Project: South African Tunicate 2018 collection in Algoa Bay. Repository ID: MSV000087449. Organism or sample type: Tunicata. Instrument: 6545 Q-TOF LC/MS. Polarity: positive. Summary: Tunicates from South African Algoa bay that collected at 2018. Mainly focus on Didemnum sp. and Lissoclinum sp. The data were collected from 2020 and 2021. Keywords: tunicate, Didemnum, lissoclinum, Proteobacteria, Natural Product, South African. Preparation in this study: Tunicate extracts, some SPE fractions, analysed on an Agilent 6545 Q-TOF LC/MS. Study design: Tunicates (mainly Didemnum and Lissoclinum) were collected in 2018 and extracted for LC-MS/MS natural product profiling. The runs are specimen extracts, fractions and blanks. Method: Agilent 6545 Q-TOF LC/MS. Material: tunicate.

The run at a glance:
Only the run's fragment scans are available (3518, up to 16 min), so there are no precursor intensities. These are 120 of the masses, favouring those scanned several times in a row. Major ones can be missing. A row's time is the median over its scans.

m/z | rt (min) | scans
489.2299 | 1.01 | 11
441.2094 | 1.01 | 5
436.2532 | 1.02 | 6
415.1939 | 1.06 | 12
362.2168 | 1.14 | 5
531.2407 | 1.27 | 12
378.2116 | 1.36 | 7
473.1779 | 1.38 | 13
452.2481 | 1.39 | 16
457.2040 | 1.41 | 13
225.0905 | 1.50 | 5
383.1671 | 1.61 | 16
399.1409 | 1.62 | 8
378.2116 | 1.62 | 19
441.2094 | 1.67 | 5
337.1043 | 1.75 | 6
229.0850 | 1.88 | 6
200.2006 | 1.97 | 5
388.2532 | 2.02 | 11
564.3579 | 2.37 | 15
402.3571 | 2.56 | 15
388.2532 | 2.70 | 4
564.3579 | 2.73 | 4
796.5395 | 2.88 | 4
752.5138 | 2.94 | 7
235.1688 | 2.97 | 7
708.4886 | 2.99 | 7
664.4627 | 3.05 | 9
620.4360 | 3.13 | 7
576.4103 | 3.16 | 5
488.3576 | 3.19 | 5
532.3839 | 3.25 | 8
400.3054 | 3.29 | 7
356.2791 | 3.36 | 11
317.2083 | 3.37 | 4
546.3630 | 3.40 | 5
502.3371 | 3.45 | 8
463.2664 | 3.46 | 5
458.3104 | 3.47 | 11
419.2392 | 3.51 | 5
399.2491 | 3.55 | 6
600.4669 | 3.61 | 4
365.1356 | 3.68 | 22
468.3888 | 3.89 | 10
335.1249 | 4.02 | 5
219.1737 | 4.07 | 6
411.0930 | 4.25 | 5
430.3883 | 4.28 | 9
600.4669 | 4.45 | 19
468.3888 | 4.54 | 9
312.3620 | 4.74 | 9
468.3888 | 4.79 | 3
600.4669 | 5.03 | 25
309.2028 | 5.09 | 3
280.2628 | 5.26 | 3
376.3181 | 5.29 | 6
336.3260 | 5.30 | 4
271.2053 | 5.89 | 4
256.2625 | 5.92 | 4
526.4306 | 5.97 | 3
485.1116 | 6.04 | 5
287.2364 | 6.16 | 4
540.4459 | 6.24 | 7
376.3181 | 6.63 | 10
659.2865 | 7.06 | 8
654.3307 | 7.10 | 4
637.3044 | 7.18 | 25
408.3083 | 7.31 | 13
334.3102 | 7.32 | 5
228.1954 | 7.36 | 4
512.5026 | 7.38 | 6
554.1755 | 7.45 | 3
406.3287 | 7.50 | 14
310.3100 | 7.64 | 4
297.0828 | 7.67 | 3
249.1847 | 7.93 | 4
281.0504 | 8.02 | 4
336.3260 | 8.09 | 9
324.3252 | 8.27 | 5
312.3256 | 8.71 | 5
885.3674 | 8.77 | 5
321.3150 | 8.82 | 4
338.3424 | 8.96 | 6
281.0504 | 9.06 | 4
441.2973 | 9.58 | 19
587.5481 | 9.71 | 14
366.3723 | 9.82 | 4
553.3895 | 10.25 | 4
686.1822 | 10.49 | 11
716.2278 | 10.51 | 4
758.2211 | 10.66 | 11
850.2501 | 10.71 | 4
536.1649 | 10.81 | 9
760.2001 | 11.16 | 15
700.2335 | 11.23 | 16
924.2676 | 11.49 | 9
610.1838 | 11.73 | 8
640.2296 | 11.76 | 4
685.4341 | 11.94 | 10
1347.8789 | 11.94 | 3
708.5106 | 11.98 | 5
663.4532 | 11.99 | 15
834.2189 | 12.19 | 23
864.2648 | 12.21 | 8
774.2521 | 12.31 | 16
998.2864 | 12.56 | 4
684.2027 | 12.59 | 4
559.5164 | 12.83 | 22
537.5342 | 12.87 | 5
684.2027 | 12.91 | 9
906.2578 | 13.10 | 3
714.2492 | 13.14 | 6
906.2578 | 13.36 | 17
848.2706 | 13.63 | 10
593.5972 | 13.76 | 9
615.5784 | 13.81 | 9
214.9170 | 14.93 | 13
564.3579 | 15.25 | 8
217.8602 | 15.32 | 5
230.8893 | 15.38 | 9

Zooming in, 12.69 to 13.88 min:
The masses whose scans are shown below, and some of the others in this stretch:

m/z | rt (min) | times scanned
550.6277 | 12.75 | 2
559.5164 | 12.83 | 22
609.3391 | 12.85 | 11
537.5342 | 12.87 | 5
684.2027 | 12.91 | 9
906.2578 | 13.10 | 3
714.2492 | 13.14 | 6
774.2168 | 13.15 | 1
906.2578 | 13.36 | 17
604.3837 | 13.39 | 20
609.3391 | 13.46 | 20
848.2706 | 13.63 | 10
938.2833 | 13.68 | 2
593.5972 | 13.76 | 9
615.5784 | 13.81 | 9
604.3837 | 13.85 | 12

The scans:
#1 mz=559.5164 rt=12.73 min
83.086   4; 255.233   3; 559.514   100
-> Likely formula C34H68N2O2 ([M+Na]+, ion C34H68N2NaO2+). Another ion of the same compound would help confirm this. Confidence 0.85.
Peaks: 559.514 = C34H68N2NaO2+ precursor | 255.233 = C16H31O2+ | 83.086 = C6H11+

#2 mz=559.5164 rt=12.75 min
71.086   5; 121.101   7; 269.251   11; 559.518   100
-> Likely formula C34H68N2O2 ([M+Na]+, ion C34H68N2NaO2+). Another ion of the same compound would help confirm this. Confidence 0.81.
Peaks: 559.518 = C34H68N2NaO2+ precursor | 121.101 = C9H13+ | 71.086 = C5H11+

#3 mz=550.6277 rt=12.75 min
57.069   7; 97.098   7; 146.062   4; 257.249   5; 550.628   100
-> Best ion formula, uncertain: C38H80N+.

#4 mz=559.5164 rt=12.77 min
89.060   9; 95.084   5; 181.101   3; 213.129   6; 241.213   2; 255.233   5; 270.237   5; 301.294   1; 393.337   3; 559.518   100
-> Best ion formula, uncertain: C34H68N2NaO2+. Another ion of the same compound would help confirm this. Confidence 0.78.
Peaks: 559.518 = C34H68N2NaO2+ precursor | 255.233 = C16H31O2+

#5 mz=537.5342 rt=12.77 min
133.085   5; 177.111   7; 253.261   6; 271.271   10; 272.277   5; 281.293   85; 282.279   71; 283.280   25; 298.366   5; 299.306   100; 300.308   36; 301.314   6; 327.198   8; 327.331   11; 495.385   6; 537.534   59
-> Elutes with scan 1, and together they fit one molecule, C34H68N2O2, as [M+Na]+ there and [M+H]+ here. Tentatively N-[2-(hexadecanoylamino)ethyl]hexadecanamide, CCCCCCCCCCCCCCCC(=O)NCCNC(=O)CCCCCCCCCCCCCCC or a related isomer (C34H68N2O2, [M+H]+). A better scan would help confirm this. Confidence 0.63.
Peaks: 537.534 = C34H69N2O2+ precursor | 299.306 = C18H39N2O+ | 282.279 = C18H36NO+ | 281.293 = C18H37N2+

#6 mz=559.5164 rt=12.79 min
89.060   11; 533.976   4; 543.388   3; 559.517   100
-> Elutes with scan 5, and together they fit one molecule, C34H68N2O2, as [M+H]+ there and [M+Na]+ here. Tentatively N-[2-(hexadecanoylamino)ethyl]hexadecanamide, CCCCCCCCCCCCCCCC(=O)NCCNC(=O)CCCCCCCCCCCCCCC or a related isomer (C34H68N2O2, [M+Na]+). Another ion of the same compound would help confirm this. Confidence 0.51.

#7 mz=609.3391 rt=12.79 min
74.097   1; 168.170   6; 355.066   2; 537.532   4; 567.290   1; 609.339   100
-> Best ion formula, uncertain: C34H50NaO8+. A better scan would help confirm this.

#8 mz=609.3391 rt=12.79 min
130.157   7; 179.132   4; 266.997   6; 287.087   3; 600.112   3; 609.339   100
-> Best ion formula, uncertain: C34H50NaO8+. A better scan would help confirm this.

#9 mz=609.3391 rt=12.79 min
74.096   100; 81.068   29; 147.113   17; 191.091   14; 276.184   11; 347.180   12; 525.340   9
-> Best ion formula, uncertain: C34H50NaO8+. A better scan would help confirm this.

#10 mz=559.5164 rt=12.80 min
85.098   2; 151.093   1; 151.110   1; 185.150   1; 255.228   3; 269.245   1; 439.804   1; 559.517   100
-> Comes out with scan 5, and the two masses fit one molecule, C34H68N2O2, as [M+H]+ there and [M+Na]+ here. That would make the ion C34H68N2NaO2+.

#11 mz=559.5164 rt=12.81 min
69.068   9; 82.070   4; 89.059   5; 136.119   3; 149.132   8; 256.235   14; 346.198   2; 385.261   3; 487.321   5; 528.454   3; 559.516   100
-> Comes out with scan 5, and the two masses fit one molecule, C34H68N2O2, as [M+H]+ there and [M+Na]+ here. The ion is then C34H68N2NaO2+.

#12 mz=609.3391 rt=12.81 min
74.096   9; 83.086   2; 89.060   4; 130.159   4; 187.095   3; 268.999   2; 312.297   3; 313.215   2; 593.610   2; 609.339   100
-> Best ion formula, uncertain: C34H50NaO8+. A better scan would help confirm this.

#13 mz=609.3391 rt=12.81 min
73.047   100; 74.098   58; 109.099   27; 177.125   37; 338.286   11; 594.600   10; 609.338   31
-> Best ion formula, uncertain: C34H50NaO8+. A better scan would help confirm this. Some main peaks are unassigned, so the spectrum may be mixed.

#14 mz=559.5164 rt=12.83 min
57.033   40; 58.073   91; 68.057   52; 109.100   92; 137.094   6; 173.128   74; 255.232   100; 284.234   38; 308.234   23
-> Comes out with scan 5, and together they fit one molecule, C34H68N2O2, as [M+H]+ there and [M+Na]+ here. Tentatively N-[2-(hexadecanoylamino)ethyl]hexadecanamide, CCCCCCCCCCCCCCCC(=O)NCCNC(=O)CCCCCCCCCCCCCCC or a related isomer (C34H68N2O2, [M+Na]+). Confidence 0.62. Likely class: Fatty Acyls. Another ion of the same compound would help confirm this.
Peaks: 255.232 = C16H31O2+ | 173.128 = C8H17N2O2+ | 137.094 = C7H14NaO+ | 109.100 = C8H13+ | 57.033 = C3H5O+

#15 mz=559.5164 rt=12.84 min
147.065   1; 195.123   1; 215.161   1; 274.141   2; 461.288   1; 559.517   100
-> Comes out with scan 5, and the two masses fit one molecule, C34H68N2O2, as [M+H]+ there and [M+Na]+ here. That would make the ion C34H68N2NaO2+.

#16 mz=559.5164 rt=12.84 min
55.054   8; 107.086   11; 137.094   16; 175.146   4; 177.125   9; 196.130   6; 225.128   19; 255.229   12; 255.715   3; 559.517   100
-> Comes out with scan 5, and the two masses fit one molecule, C34H68N2O2, as [M+H]+ there and [M+Na]+ here. The ion is then C34H68N2NaO2+.
Peaks: 559.517 = C34H68N2NaO2+ precursor | 196.130 = C9H19NNaO2+ | 177.125 = C10H18NaO+ | 137.094 = C7H14NaO+ | 107.086 = C8H11+ | 55.054 = C4H7+

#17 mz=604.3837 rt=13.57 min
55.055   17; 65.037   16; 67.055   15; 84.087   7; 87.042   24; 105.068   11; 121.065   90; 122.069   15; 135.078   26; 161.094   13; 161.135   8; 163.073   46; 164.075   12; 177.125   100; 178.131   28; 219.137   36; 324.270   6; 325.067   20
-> Best ion formula, uncertain: C34H54NO8+. A better scan would help confirm this. Some main peaks are unassigned, so the spectrum may be mixed.

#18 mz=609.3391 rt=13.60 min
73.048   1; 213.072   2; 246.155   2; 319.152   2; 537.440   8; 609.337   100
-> Best ion formula, uncertain: C34H50NaO8+. A better scan would help confirm this.

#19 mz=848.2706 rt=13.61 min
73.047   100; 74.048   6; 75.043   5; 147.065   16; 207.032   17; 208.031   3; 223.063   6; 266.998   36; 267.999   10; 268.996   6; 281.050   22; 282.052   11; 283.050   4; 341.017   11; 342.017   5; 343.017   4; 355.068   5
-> Likely siloxane background ion. Confidence 0.95.

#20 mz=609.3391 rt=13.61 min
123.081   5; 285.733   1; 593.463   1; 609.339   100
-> Best ion formula, uncertain: C34H50NaO8+. A better scan would help confirm this. Confidence 0.79.
Peaks: 609.339 = C34H50NaO8+ precursor | 123.081 = C8H11O+

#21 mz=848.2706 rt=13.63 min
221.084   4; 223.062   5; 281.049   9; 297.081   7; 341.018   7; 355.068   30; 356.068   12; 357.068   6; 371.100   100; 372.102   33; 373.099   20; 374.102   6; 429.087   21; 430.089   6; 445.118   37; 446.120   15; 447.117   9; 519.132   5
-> Likely siloxane background ion. A better scan would help confirm this. Confidence 0.93.

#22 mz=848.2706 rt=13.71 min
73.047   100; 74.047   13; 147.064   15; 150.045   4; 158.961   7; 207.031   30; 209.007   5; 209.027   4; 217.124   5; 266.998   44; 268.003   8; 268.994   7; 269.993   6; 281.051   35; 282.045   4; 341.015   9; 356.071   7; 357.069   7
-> Likely siloxane background ion. Confidence 0.95.

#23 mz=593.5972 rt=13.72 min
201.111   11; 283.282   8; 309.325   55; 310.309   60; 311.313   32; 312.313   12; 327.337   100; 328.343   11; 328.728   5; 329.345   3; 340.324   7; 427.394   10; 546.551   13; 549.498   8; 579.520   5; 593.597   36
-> [M+H]+ of C38H76N2O2; probably CCCCCCCCCCCCCCCCCC(=O)NCCNC(=O)CCCCCCCCCCCCCCCCC or a near isomer. Confidence 0.72.
Peaks: 593.597 = C38H77N2O2+ precursor | 327.337 = C20H43N2O+ | 310.309 = C20H40NO+ | 309.325 = C20H41N2+

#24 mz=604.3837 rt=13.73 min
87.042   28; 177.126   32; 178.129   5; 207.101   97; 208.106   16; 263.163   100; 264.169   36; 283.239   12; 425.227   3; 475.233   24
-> [M+NH4]+ of C34H50O8, probably Cc1cc(CCC(=O)OCCOCCOCCOC(=O)CCc2cc(C)c(O)c(C(C)(C)C)c2)cc(C(C)(C)C)c1O. Confidence 0.73.
Chance of each structure for C34H50O8 [M+NH4]+: Cc1cc(CCC(=O)OCCOCCOCCOC(=O)CCc2cc(C)c(O)c(C(C)(C)C)c2)cc(C(C)(C)C)c1O, p=0.73 | Cc1cc(O)c(C(C)(C)C)cc1CCC(=O)OCCOCCOCCOC(=O)CCc1cc(C(C)(C)C)c(O)cc1C, p=0.05 | other, p=0.22
Peaks: 475.233 = C26H35O8+ | 263.163 = C16H23O3+ from *CCOC(=O)CCc1cc(C)c(O)c(C(C)(C)C)c1 | 207.101 = C12H15O3+ | 177.126 = C12H17O+ from *Cc1cc(C)c(O)c(C(C)(C)C)c1

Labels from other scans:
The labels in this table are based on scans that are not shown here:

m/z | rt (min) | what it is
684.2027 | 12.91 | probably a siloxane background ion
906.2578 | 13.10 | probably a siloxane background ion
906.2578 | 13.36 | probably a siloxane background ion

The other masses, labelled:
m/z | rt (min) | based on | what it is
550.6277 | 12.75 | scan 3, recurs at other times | tentatively C38H80N+ (perhaps background, or a peak's tail)
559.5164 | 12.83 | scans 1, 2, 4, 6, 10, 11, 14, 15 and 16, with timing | probably [M+Na]+ of the molecule that gives 537.5342 (tentatively N-[2-(hexadecanoylamino)ethyl]hexadecanamide or an isomer), usually a lab contaminant
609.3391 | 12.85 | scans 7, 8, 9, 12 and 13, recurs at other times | tentatively C34H50NaO8+ (perhaps background, or a peak's tail)
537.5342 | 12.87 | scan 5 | tentatively N-[2-(hexadecanoylamino)ethyl]hexadecanamide or an isomer, C34H68N2O2 [M+H]+, usually a lab contaminant
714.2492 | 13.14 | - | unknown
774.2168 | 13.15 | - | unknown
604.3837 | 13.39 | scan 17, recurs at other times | tentatively C34H54NO8+ (the spectrum may be mixed) (perhaps background, or a peak's tail)
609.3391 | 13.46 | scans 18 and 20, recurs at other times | tentatively C34H50NaO8+ (perhaps background, or a peak's tail)
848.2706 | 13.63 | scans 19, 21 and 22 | probably a siloxane background ion
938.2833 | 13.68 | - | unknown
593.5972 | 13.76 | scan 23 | likely CCCCCCCCCCCCCCCCCC(=O)NCCNC(=O)CCCCCCCCCCCCCCCCC or an isomer, C38H76N2O2 [M+H]+, usually a lab contaminant
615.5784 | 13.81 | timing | probably [M+Na]+ of the molecule that gives 593.5972 (C38H76N2O2), usually a lab contaminant
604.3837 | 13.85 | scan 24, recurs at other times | likely Cc1cc(CCC(=O)OCCOCCOCCOC(=O)CCc2cc(C)c(O)c(C(C)(C)C)c2)cc(C(C)(C)C)c1O, C34H50O8 [M+NH4]+, usually a lab contaminant (perhaps background, or a peak's tail)

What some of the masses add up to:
- At 12.87 min, 2 masses probably come from one molecule, tentatively N-[2-(hexadecanoylamino)ethyl]hexadecanamide or an isomer (C34H68N2O2), usually a lab contaminant: 537.5342 [M+H]+ and 559.5164 [M+Na]+.
- At 13.76 min, 2 masses probably come from one molecule, likely CCCCCCCCCCCCCCCCCC(=O)NCCNC(=O)CCCCCCCCCCCCCCCCC or an isomer (C38H76N2O2), usually a lab contaminant: 593.5972 [M+H]+ and 615.5784 [M+Na]+.